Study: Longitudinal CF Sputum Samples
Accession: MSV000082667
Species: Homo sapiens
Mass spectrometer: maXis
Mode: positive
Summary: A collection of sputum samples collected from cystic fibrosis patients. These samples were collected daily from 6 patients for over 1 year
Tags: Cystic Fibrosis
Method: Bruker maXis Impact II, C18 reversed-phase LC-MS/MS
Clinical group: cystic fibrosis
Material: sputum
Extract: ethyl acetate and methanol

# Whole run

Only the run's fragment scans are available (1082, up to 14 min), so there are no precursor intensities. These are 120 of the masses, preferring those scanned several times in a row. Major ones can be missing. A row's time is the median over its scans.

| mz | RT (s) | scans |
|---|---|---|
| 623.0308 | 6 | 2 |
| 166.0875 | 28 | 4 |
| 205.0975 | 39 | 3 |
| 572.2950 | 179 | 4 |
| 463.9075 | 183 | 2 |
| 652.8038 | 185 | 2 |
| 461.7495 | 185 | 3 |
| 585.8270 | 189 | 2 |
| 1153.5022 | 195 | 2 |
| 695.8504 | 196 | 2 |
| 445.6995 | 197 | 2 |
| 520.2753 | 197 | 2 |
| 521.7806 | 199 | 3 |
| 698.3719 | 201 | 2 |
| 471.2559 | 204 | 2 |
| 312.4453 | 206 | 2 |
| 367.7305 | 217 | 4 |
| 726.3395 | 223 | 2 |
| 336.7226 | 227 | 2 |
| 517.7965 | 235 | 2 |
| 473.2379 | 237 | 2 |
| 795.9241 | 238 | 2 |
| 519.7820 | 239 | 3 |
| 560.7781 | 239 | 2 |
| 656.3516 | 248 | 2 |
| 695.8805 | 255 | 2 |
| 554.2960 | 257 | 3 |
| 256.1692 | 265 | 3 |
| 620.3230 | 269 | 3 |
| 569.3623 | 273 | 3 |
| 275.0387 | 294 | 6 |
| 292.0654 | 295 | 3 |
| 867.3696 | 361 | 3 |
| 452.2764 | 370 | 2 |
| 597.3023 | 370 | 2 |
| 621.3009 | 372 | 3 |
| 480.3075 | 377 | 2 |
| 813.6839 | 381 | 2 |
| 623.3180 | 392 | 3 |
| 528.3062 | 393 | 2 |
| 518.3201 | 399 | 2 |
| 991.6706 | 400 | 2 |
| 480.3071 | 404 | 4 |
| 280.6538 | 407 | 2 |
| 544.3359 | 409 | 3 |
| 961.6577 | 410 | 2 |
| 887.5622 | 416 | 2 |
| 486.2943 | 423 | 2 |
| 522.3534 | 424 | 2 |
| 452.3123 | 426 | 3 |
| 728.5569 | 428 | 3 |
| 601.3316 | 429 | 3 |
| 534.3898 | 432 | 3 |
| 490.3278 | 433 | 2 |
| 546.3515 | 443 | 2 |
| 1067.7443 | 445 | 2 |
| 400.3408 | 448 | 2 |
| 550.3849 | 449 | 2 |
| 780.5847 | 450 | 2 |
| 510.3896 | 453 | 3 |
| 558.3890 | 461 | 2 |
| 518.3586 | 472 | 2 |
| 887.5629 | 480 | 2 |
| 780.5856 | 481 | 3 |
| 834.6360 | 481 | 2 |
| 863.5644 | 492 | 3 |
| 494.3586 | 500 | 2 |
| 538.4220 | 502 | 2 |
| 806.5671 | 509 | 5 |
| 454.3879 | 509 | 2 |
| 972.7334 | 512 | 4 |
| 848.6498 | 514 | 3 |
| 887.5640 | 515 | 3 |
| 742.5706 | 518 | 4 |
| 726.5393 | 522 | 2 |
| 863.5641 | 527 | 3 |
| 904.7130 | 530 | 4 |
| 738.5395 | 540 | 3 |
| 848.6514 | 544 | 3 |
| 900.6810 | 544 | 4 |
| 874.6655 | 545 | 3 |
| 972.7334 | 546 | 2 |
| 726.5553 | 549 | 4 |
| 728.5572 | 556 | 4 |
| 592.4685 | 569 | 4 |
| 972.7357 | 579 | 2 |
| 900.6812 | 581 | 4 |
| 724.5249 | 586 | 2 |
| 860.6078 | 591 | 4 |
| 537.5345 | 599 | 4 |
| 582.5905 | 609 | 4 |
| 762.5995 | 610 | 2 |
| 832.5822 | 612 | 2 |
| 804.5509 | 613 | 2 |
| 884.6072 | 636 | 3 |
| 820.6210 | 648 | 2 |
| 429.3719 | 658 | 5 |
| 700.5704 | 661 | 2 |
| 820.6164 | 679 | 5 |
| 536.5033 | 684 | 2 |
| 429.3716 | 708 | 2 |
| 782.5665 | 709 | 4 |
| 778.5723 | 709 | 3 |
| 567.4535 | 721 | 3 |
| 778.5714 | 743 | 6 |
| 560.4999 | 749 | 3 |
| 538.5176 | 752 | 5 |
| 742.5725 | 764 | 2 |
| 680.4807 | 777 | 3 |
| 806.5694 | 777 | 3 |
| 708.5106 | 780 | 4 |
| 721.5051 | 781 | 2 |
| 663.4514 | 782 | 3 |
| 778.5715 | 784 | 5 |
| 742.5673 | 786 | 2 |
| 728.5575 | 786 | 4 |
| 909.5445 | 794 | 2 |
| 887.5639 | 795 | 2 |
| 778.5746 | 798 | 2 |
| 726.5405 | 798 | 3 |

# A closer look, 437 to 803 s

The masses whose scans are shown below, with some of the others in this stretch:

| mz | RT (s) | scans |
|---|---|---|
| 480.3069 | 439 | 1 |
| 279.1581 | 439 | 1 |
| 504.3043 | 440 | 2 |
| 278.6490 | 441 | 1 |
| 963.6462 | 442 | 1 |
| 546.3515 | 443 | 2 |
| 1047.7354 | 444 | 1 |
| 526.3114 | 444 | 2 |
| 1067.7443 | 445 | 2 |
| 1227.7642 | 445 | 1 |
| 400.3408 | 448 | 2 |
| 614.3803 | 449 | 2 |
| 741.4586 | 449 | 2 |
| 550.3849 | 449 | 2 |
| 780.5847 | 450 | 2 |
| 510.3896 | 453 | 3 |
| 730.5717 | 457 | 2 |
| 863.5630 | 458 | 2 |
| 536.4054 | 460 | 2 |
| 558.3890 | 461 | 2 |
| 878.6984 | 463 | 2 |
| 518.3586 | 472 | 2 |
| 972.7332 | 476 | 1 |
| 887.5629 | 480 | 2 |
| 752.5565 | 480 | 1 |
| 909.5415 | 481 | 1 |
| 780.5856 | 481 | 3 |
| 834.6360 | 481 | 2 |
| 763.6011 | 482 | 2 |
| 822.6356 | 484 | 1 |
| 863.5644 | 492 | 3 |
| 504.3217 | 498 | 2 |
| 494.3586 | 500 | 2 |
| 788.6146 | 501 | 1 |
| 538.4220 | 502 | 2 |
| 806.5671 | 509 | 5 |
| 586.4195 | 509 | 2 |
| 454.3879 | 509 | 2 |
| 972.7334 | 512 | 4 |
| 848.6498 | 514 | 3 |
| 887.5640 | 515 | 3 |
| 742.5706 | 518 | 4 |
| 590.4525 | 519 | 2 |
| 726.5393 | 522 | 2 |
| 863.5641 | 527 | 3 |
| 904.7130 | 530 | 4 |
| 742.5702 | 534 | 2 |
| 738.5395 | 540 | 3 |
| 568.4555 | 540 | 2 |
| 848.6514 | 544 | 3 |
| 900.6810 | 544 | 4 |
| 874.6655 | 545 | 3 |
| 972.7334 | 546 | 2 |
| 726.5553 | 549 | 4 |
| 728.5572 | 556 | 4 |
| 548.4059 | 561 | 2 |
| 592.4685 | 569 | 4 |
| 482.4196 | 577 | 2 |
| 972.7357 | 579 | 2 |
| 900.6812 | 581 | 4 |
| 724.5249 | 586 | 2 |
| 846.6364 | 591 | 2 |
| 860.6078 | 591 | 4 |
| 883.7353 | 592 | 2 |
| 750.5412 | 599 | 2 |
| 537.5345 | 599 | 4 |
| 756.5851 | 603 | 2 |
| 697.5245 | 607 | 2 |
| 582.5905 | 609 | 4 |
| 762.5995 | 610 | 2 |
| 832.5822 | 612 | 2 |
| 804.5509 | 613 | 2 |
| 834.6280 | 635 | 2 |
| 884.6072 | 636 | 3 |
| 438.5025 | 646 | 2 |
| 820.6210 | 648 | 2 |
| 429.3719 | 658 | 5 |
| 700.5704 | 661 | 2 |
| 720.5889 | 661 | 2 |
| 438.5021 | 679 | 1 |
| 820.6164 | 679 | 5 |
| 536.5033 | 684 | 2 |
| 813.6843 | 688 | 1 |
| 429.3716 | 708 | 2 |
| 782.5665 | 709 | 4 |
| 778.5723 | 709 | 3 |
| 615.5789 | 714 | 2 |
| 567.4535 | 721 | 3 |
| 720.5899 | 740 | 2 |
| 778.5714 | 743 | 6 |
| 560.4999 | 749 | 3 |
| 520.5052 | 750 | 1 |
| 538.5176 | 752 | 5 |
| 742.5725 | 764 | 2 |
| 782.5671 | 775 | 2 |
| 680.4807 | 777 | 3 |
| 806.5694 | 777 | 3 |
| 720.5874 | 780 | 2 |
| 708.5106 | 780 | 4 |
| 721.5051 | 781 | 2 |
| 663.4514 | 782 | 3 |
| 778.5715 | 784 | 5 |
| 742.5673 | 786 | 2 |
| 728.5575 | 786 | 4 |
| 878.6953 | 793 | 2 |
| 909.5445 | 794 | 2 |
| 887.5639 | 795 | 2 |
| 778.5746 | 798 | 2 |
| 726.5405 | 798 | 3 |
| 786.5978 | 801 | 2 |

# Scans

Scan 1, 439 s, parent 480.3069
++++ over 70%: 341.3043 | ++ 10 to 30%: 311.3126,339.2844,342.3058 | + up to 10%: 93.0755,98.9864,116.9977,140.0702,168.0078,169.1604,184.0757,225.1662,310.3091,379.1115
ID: Tentative composition C23H47NO7P+. (p = 0.87).
Fragment ions: 98.9864 = H4O4P+; 140.0702 = C7H10NO2+; 169.1604 = C11H21O+; 225.1662 = C17H21+; 310.3091 = C20H40NO+; 341.3043 = C21H41O3+

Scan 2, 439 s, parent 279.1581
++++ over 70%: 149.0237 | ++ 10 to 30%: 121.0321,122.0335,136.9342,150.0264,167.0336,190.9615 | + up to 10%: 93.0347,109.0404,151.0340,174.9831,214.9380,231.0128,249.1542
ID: C16H23O4+; most likely C16H22O4 as [M+H]+. No structure assigned. (p = 0.89).
Chance of each structure for C16H22O4 [M+H]+: Diisobutyl phthalate, CC(C)COC(=O)c1ccccc1C(=O)OCC(C)C 0.13; Octyl hydrogen phthalate, CCCCCCCCOC(=O)c1ccccc1C(=O)O 0.05; Dibutyl phthalate, CCCCOC(=O)c1ccccc1C(=O)OCCCC 0.05; other 0.77
Fragment ions: 93.0347 = C6H5O+; 149.0237 = C8H5O3+; 167.0336 = C8H7O4+

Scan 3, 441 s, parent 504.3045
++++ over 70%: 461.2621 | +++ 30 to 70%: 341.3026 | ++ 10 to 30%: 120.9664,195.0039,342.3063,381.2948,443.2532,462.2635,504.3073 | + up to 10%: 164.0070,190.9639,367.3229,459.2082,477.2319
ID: Tentatively the lipid LPE 18:0 (C23H48NO7P, [M+Na]+). (p = 0.61).
Fragment ions: 195.0039 = C3H9NaO6P+; 367.3229 = C21H44NaO3+; 443.2532 = C21H41NaO6P+ (loss of C2H7NO); 461.2621 = C21H43NaO7P+ (loss of C2H5N); 504.3073 = precursor

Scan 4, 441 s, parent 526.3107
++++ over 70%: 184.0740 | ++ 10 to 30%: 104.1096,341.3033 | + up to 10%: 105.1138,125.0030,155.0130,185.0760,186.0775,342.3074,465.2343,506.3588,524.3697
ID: Probably LPS 18:0, C24H48NO9P, as [M+H]+. (p = 0.78)

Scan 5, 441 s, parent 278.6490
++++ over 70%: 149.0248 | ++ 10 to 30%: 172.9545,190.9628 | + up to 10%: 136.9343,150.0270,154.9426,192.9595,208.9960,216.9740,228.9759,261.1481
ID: Likely inorganic or metal-containing ion. A better scan would help confirm this. (p = 0.77)

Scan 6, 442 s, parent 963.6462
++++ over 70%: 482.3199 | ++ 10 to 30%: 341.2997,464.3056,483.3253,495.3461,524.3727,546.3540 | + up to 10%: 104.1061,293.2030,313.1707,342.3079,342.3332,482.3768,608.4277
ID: Tentative composition C46H97N2O14P2+. A better scan would help confirm this. (p = 0.71).
Fragment ions: 104.1061 = C5H14NO+

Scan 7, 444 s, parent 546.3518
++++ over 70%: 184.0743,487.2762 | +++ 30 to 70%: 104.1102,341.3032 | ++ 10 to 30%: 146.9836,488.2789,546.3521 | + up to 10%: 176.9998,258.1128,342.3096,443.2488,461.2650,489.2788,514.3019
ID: Tentatively the lipid LPC 18:0 (C26H54NO7P, [M+Na]+).

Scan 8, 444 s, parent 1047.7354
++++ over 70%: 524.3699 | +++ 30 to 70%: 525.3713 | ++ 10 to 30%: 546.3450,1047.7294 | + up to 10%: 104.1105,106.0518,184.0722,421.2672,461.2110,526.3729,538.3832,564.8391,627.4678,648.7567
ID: Elutes with scan 7, and the two masses fit one molecule, C26H54NO7P, as [M+Na]+ there and [2M+H]+ here. That would make the ion C52H109N2O14P2+.

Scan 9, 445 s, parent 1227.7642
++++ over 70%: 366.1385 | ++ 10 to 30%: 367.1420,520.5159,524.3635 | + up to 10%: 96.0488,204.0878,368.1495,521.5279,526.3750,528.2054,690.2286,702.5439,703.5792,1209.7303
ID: Tentative composition C60H111N2O23+. A better scan would help confirm this. (p = 0.72).
Chance of each structure for C60H110N2O23 [M+H]+: Gb4Cer d18:1/16:0, CCCCCCCCCCCCCC=CC(O)C(COC1OC(CO)C(OC2OC(CO)C(OC3OC(CO)C(O)C(OC4OC(CO)C(O)C(O)C4NC(C)=O)C3O)C(O)C2O)C(O)C1O)NC(=O)CCCCCCCCCCCCCCC 0.09; GA1 d18:0/32:6, CCCCCCCCCC=CCCCCC(=O)NC(COC1OC(CO)C(OC2OC(CO)C(OC3OC(CO)C(O)C(OC4OC(CO)C(O)C(O)C4O)C3NC(C)=O)C(O)C2O)C(O)C1O)C(O)CCCCCCCCCCCCCCC 0.06; GA1 d18:1/16:0, CCCCCCCCCCCCCC=CC(O)C(COC1OC(CO)C(OC2OC(CO)C(OC3OC(CO)C(O)C(OC4OC(CO)C(O)C(O)C4O)C3NC(C)=O)C(O)C2O)C(O)C1O)NC(=O)CCCCCCCCCCCCCCC 0.06; GA1 d18:0/28:5, CCCCCCC=CCCCCCCCC(=O)NC(COC1OC(CO)C(OC2OC(CO)C(OC3OC(CO)C(O)C(OC4OC(CO)C(O)C(O)C4O)C3NC(C)=O)C(O)C2O)C(O)C1O)C(O)CCCCCCCCCCCCCCC 0.05; GA1 d20:0/14:1, CCCCC=CCCCCCCCC(=O)NC(COC1OC(CO)C(OC2OC(CO)C(OC3OC(CO)C(O)C(OC4OC(CO)C(O)C(O)C4O)C3NC(C)=O)C(O)C2O)C(O)C1O)C(O)CCCCCCCCCCCCCCCCC 0.04; other 0.70
Fragment ions: 204.0878 = C8H14NO5+

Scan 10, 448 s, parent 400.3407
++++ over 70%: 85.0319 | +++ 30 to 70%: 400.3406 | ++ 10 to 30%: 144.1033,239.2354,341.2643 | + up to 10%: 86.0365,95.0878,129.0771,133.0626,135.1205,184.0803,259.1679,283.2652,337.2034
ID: The ion is C23H46NO4+. A better scan would help confirm this. Some main peaks are unassigned, so the spectrum may be mixed.

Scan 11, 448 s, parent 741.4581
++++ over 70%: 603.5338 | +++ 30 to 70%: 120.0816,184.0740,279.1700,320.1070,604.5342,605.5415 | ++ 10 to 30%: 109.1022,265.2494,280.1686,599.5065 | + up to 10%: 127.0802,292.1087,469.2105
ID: Small ions: 109.1022 C8H13+.

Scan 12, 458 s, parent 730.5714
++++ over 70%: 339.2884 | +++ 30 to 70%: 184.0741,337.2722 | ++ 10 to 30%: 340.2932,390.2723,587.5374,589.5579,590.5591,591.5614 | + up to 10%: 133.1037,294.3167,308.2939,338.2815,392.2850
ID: The ion is C41H81NO7P+. (p = 1.00). Class: Glycerophospholipids.
Fragment ions: 133.1037 = C10H13+; 294.3167 = C20H40N+; 308.2939 = C20H38NO+; 338.2815 = C17H41NO3P+; 339.2884 = C21H39O3+; 392.2850 = C23H38NO4+; 589.5579 = C39H73O3+

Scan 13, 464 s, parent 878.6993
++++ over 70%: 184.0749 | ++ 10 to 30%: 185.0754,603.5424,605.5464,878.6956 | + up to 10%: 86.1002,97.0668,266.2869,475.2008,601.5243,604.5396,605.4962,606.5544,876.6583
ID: Lipid: PC O-44:5 (C52H96NO7P, [M+H]+). Only the total of carbons and double bonds is known.
Fragment ions: 603.5424 = C39H71O4+; 605.4962 = C34H70O6P+; 878.6956 = precursor

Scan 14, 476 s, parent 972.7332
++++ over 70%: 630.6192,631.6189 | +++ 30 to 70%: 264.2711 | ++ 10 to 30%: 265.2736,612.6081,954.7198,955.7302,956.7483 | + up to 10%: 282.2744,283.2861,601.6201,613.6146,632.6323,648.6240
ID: C54H102NO13+; most likely C54H101NO13 as [M+H]+. No structure assigned. (p = 0.95).
Fragment ions: 264.2711 = C18H34N+; 612.6081 = C42H78NO+; 613.6146 = C39H81O4+; 630.6192 = C42H80NO2+; 632.6323 = C42H82NO2+

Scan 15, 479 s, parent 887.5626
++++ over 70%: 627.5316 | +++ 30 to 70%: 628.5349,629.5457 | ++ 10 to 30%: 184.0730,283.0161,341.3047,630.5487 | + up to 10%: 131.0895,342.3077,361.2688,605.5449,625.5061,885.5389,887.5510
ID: C47H84O13P+; most likely C47H83O13P as [M+H]+. No structure assigned. (p = 0.94). Class: Glycerophospholipids.
Fragment ions: 283.0161 = C15H8O4P+; 341.3047 = C21H41O3+

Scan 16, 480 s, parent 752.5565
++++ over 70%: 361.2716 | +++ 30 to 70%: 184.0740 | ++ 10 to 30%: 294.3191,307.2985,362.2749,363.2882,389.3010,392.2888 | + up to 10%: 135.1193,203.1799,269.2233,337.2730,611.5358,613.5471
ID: The ion is C43H79NO7P+. (p = 0.99).
Fragment ions: 135.1193 = C10H15+; 203.1799 = C15H23+; 294.3191 = C20H40N+; 307.2985 = C21H39O+; 337.2730 = C21H37O3+; 363.2882 = C23H39O3+

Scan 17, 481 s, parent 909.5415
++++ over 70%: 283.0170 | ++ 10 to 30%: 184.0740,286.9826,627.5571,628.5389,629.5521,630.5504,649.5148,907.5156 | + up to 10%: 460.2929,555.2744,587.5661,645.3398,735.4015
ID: Elutes with scan 15, and together they fit one molecule, C47H83O13P, as [M+H]+ there and [M+Na]+ here. Probably PI 38:4, C47H83O13P, as [M+Na]+. (p = 0.75)

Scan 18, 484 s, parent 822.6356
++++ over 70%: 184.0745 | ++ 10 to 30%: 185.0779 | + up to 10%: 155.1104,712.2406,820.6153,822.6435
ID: Level 3: PC O-40:5 | C48H88NO7P | [M+H]+.

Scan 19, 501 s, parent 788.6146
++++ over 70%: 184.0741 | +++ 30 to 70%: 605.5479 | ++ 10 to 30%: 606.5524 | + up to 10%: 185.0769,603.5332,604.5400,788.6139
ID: Fragments are those of a phosphatidylcholine. Mass fits PC 36:1, C44H86NO8P, as [M+H]+. Sum composition; the individual chains are not resolved.
Fragment ions: 603.5332 = C39H71O4+; 788.6139 = precursor

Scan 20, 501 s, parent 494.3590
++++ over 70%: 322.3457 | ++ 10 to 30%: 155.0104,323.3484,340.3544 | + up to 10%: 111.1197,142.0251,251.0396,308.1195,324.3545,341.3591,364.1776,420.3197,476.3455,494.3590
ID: [M+H]+ of LPE O-20:1, C25H52NO6P; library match, given at the level the spectrum supports.
Fragment ions: 155.0104 = C3H8O5P+; 322.3457 = C22H44N+; 494.3590 = precursor

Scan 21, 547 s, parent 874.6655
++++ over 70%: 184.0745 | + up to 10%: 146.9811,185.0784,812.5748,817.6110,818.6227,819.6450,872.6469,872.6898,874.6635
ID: Tentatively the lipid PC O-44:7 (C52H92NO7P, [M+H]+). A better scan would help confirm this. (p = 0.67).
Fragment ions: 817.6110 = C49H86O7P+ (loss of C3H7N); 874.6635 = precursor

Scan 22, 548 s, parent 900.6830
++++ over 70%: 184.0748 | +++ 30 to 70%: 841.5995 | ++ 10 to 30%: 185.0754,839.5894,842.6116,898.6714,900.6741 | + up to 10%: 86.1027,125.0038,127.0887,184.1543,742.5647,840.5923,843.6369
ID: Probably PC 46:6, C54H96NO8P, as [M+H-H2O]+. (p = 0.75).
Fragment ions: 842.6116 = C50H85NO7P+ (loss of C4H10); 843.6369 = C51H88O7P+ (loss of C3H7N)

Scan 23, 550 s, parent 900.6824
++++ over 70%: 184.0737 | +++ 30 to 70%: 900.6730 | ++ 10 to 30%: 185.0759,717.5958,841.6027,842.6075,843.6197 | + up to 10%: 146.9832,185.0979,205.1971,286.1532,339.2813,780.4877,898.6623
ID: Tentative composition C54H95NO7P+. A better scan would help confirm this. (p = 0.73).
Fragment ions: 185.0979 = C13H13O+; 205.1971 = C15H25+; 842.6075 = C50H85NO7P+ (loss of C4H10)

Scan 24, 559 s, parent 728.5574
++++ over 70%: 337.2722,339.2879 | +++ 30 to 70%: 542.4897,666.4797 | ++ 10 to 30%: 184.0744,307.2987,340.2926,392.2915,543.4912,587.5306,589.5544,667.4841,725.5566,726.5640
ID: The ion is C41H79NO7P+.

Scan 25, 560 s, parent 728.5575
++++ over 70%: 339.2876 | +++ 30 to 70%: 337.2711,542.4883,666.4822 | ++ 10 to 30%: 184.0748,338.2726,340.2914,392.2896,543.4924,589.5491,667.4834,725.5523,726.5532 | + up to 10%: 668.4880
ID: The ion is C41H79NO7P+.

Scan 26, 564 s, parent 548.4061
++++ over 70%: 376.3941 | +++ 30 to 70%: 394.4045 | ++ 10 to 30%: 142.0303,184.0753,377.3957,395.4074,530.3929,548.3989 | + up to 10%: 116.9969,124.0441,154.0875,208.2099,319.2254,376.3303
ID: Probably LPE O-24:2, C29H58NO6P, as [M+H]+. (p = 0.77).
Fragment ions: 154.0875 = C8H12NO2+; 376.3941 = C26H50N+; 394.4045 = C26H52NO+

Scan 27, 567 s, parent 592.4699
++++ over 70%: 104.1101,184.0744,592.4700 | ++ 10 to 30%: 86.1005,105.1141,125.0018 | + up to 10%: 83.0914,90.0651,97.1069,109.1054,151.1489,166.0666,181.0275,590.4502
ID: The ion is C32H67NO6P+. A better scan would help confirm this.

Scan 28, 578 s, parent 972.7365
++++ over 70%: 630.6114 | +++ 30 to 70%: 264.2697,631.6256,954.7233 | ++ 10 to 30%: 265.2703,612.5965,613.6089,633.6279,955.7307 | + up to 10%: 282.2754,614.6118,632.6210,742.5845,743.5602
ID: Probably Hex2Cer 42:2;O2, C54H101NO13, as [M+H]+. (p = 0.82).
Fragment ions: 264.2697 = C18H34N+; 612.5965 = C38H78NO4+; 614.6118 = C38H80NO4+; 630.6114 = C38H80NO5+; 742.5845 = C42H80NO9+; 743.5602 = C38H79O13+; 954.7233 = C54H100NO12+ (loss of H2O)

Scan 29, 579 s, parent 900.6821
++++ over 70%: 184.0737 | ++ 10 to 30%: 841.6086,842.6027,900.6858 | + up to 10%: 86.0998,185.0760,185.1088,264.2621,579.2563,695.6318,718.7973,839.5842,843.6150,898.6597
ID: C54H95NO7P+; most likely C54H94NO7P as [M+H]+. No structure assigned. (p = 0.76).
Fragment ions: 841.6086 = C51H86O7P+ (loss of C3H9N); 842.6027 = C50H85NO7P+ (loss of C4H10); 900.6858 = precursor

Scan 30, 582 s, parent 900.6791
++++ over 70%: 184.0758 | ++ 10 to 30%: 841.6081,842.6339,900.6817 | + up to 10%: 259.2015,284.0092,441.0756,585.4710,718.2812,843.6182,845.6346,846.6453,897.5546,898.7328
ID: Tentative composition C54H95NO7P+. A better scan would help confirm this. (p = 0.71).
Fragment ions: 841.6081 = C51H86O7P+ (loss of C3H9N); 846.6453 = C50H89NO7P+ (loss of C4H6); 900.6817 = precursor

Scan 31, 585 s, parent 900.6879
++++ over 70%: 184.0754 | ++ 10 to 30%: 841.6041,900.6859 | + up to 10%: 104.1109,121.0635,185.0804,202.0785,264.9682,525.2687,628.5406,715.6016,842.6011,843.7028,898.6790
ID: Tentative composition C54H95NO7P+. A better scan would help confirm this. (p = 0.77)

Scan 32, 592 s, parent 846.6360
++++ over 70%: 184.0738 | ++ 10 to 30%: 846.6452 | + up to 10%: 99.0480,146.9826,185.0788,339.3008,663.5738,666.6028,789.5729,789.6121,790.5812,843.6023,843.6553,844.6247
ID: Tentatively the lipid PC O-42:7 (C50H88NO7P, [M+H]+). A better scan would help confirm this. (p = 0.65)

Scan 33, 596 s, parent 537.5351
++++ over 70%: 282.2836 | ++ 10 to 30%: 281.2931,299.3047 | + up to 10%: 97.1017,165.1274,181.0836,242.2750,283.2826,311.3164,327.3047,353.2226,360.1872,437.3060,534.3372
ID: [M+H]+ of C34H68N2O2; a weak lead is N-[2-(hexadecanoylamino)ethyl]hexadecanamide, CCCCCCCCCCCCCCCC(=O)NCCNC(=O)CCCCCCCCCCCCCCC or something close to it. (p = 0.59). Class: Fatty Acyls. A better scan would help confirm this.
Fragment ions: 97.1017 = C7H13+; 165.1274 = C11H17O+; 282.2836 = C18H36NO+; 299.3047 = C18H39N2O+; 327.3047 = C19H39N2O2+

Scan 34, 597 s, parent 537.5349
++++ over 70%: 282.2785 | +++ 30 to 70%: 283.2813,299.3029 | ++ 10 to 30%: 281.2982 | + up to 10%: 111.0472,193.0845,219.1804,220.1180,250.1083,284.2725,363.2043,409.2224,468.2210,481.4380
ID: [M+H]+ of C34H68N2O2; a weak lead is N-[2-(hexadecanoylamino)ethyl]hexadecanamide, CCCCCCCCCCCCCCCC(=O)NCCNC(=O)CCCCCCCCCCCCCCC or something close to it. A better scan would help confirm this. (p = 0.59).
Fragment ions: 281.2982 = C18H37N2+; 282.2785 = C18H36NO+

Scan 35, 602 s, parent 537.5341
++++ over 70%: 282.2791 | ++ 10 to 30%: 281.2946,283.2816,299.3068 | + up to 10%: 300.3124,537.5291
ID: [M+H]+ of C34H68N2O2; a weak lead is N-[2-(hexadecanoylamino)ethyl]hexadecanamide, CCCCCCCCCCCCCCCC(=O)NCCNC(=O)CCCCCCCCCCCCCCC or something close to it. (p = 0.68).
Fragment ions: 281.2946 = C18H37N2+; 282.2791 = C18H36NO+; 299.3068 = C18H39N2O+

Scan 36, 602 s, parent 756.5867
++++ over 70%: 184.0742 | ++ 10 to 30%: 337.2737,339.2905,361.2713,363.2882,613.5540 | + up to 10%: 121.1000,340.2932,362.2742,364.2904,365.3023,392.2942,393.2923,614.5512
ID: Tentative composition C43H83NO7P+. A better scan would help confirm this. (p = 0.75).
Fragment ions: 337.2737 = C21H37O3+; 339.2905 = C21H39O3+; 362.2742 = C22H36NO3+; 363.2882 = C23H39O3+

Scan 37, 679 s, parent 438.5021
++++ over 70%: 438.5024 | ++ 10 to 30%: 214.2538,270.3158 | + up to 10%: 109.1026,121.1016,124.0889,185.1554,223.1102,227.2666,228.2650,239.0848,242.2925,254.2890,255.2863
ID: Tentative composition C30H64N+.

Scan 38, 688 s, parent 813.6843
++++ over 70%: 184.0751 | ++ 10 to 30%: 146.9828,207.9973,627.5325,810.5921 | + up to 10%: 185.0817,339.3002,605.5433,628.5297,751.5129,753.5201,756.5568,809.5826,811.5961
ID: C47H94N2O6P+; most likely C47H93N2O6P as [M+H]+. No structure assigned. (p = 0.87).
Fragment ions: 339.3002 = C20H39N2O2+

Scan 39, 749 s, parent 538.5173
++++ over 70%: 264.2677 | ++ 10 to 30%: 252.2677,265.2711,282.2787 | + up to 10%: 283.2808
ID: Cer 18:1;O2/16:0, C34H67NO3, [M+H]+; ceramide by its class-specific fragments.
Fragment ions: 252.2677 = C17H34N+; 264.2677 = C18H34N+; 282.2787 = C18H36NO+

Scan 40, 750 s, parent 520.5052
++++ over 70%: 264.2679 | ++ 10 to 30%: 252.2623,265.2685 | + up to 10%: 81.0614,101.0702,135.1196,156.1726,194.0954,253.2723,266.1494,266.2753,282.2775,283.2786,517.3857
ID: [M+H-H2O]+ of Cer 18:1;O2/16:0, C34H67NO3 (rule-based lipid annotation).
Fragment ions: 264.2679 = C18H34N+

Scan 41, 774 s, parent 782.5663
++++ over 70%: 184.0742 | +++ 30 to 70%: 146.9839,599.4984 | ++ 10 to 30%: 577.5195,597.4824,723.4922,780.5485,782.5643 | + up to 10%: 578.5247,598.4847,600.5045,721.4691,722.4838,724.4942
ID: The ion is C42H82NNaO8P+. (p = 0.97).
Fragment ions: 723.4922 = C39H73NaO8P+ (loss of C3H9N); 782.5643 = precursor

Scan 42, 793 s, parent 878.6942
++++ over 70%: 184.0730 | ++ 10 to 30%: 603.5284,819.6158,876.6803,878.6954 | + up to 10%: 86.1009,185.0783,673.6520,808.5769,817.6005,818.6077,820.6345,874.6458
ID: Level 3: PC O-44:5 | C52H96NO7P | [M+H]+. Sum composition; the individual chains are not resolved.
Fragment ions: 820.6345 = C48H87NO7P+ (loss of C4H10); 878.6954 = precursor

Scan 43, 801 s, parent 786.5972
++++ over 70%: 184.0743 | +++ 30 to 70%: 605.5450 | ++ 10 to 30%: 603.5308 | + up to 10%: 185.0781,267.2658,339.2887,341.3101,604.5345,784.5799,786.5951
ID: PC 36:2, C44H84NO8P, [M+H]+; phosphatidylcholine by its class-specific fragments. Sum composition; the individual chains are not resolved.

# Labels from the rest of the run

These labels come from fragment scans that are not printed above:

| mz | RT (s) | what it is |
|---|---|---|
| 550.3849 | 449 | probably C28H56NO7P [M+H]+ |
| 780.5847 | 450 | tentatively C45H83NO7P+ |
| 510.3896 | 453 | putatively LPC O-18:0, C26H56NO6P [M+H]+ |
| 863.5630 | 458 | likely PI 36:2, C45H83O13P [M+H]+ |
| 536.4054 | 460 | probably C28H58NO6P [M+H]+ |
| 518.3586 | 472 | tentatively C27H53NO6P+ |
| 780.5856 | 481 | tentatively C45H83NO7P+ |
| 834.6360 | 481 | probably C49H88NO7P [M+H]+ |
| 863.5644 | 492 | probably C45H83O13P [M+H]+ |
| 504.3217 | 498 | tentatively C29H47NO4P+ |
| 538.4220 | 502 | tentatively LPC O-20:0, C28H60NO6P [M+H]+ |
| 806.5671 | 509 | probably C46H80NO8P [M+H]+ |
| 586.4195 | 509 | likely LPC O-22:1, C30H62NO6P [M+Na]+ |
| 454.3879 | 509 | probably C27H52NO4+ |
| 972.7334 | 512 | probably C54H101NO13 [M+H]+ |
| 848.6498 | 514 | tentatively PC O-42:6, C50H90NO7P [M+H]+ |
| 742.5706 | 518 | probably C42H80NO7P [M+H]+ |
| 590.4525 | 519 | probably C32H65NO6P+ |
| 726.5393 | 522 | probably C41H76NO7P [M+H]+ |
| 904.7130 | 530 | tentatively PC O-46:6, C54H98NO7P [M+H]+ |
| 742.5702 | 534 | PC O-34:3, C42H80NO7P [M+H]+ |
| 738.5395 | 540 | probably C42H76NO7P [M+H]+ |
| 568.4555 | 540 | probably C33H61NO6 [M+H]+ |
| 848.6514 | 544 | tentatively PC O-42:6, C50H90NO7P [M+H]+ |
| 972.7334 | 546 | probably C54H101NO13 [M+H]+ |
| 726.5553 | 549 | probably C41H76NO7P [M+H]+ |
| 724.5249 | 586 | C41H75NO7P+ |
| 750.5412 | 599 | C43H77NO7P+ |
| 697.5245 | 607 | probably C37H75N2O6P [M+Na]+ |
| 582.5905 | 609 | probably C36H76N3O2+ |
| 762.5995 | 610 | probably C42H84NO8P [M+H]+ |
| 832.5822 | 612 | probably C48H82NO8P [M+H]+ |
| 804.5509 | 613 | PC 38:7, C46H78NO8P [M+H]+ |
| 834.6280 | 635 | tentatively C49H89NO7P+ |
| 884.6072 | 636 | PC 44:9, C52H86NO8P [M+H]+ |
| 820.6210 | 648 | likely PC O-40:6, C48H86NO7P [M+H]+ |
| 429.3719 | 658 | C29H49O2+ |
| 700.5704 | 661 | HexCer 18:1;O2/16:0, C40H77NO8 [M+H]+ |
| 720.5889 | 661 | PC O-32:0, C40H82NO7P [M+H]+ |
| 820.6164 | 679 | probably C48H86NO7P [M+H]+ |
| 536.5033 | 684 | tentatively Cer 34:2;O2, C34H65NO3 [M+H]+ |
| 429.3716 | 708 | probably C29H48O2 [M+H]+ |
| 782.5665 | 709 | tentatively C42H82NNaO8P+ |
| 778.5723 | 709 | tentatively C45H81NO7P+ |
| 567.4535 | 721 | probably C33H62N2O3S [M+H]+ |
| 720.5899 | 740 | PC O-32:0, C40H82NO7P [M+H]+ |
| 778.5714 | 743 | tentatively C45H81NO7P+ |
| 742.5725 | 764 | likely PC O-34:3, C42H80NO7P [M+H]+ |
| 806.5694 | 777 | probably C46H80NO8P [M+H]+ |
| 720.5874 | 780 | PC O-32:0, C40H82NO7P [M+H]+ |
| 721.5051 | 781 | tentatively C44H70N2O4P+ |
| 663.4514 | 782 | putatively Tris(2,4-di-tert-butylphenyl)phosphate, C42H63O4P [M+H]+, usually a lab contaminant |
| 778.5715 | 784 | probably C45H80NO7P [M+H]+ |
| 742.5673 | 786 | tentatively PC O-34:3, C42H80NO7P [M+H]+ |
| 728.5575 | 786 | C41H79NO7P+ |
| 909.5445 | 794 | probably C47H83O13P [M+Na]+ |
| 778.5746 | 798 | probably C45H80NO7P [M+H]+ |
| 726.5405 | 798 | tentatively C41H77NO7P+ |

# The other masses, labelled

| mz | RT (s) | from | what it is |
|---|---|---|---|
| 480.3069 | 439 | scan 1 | tentatively C23H47NO7P+ |
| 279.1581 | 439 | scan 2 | probably C16H22O4 [M+H]+ |
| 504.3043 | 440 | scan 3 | tentatively LPE 18:0, C23H48NO7P [M+Na]+ |
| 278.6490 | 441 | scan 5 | probably an inorganic or metal-containing ion |
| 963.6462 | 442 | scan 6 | tentatively C46H97N2O14P2+ |
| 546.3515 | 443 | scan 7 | tentatively LPC 18:0, C26H54NO7P [M+Na]+ |
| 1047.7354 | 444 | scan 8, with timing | probably [2M+H]+ of the molecule that gives 546.3515 (tentatively LPC 18:0) |
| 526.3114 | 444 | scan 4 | likely LPS 18:0, C24H48NO9P [M+H]+ |
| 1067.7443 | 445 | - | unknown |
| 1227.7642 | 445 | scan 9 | tentatively C60H111N2O23+ |
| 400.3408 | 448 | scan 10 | probably C23H46NO4+ (the spectrum may be mixed) |
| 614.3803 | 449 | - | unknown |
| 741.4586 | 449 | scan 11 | unknown |
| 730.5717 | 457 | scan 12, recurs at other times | C41H81NO7P+ (perhaps background, or a peak's tail) |
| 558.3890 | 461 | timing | probably [M+Na]+ of the molecule that gives 536.4054 (C28H58NO6P) |
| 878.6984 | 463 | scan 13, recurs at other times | PC O-44:5, C52H96NO7P [M+H]+ (perhaps background, or a peak's tail) |
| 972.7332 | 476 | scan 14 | probably C54H101NO13 [M+H]+ |
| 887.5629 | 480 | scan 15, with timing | probably [M+H]+ of the molecule that gives 909.5415 (likely PI 38:4) |
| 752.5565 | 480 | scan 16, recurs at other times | C43H79NO7P+ (perhaps background, or a peak's tail) |
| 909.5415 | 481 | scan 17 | likely PI 38:4, C47H83O13P [M+Na]+ |
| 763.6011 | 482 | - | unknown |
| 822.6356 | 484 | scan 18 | PC O-40:5, C48H88NO7P [M+H]+ |
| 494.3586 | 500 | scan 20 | putatively LPE O-20:1, C25H52NO6P [M+H]+ |
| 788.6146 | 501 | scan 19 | PC 36:1, C44H86NO8P [M+H]+ |
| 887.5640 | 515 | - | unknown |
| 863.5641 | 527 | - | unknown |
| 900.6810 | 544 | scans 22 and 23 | likely PC 46:6, C54H96NO8P [M+H-H2O]+ |
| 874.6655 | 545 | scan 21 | tentatively PC O-44:7, C52H92NO7P [M+H]+ |
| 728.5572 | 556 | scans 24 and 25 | probably C41H79NO7P+ |
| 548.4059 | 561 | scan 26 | likely LPE O-24:2, C29H58NO6P [M+H]+ |
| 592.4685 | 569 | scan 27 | probably C32H67NO6P+ |
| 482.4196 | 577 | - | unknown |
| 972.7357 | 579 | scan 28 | likely Hex2Cer 42:2;O2, C54H101NO13 [M+H]+ |
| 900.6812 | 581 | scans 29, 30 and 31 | probably C54H94NO7P [M+H]+ |
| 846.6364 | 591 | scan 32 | tentatively PC O-42:7, C50H88NO7P [M+H]+ |
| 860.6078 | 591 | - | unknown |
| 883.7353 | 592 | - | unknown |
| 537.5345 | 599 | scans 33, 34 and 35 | tentatively N-[2-(hexadecanoylamino)ethyl]hexadecanamide or an isomer, C34H68N2O2 [M+H]+, usually a lab contaminant |
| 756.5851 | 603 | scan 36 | tentatively C43H83NO7P+ |
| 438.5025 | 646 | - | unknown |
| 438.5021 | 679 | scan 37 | tentatively C30H64N+ |
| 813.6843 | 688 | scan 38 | probably C47H93N2O6P [M+H]+ |
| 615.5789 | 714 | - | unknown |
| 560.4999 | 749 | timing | probably [M+Na]+ of the molecule that gives 538.5176 (Cer 18:1;O2/16:0) |
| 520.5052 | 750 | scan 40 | Cer 18:1;O2/16:0, C34H67NO3 [M+H-H2O]+ |
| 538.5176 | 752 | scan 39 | Cer 18:1;O2/16:0, C34H67NO3 [M+H]+ |
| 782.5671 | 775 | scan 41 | C42H82NNaO8P+ |
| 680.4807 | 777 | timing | probably [M+NH4]+ of the molecule that gives 663.4514 (putatively Tris(2,4-di-tert-butylphenyl)phosphate), usually a lab contaminant |
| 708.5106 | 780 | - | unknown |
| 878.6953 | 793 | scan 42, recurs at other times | PC O-44:5, C52H96NO7P [M+H]+ (perhaps background, or a peak's tail) |
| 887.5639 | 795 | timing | probably [M+H]+ of the molecule that gives 909.5445 (C47H83O13P) |
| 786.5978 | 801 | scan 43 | PC 36:2, C44H84NO8P [M+H]+ |

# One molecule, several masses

- At 443 s, 2 masses probably come from one molecule, tentatively LPC 18:0 (C26H54NO7P): 546.3515 [M+Na]+ and 1047.7354 [2M+H]+.
- At 460 s, 2 masses probably come from one molecule, C28H58NO6P: 536.4054 [M+H]+ and 558.3890 [M+Na]+.
- At 481 s, 2 masses probably come from one molecule, likely PI 38:4 (C47H83O13P): 909.5415 [M+Na]+ and 887.5629 [M+H]+.
- At 752 s, 2 masses probably come from one molecule, Cer 18:1;O2/16:0 (C34H67NO3): 538.5176 [M+H]+ and 560.4999 [M+Na]+.
- At 782 s, 2 masses probably come from one molecule, putatively Tris(2,4-di-tert-butylphenyl)phosphate (C42H63O4P), usually a lab contaminant: 663.4514 [M+H]+ and 680.4807 [M+NH4]+.
- At 794 s, 2 masses probably come from one molecule, C47H83O13P: 909.5445 [M+Na]+ and 887.5639 [M+H]+.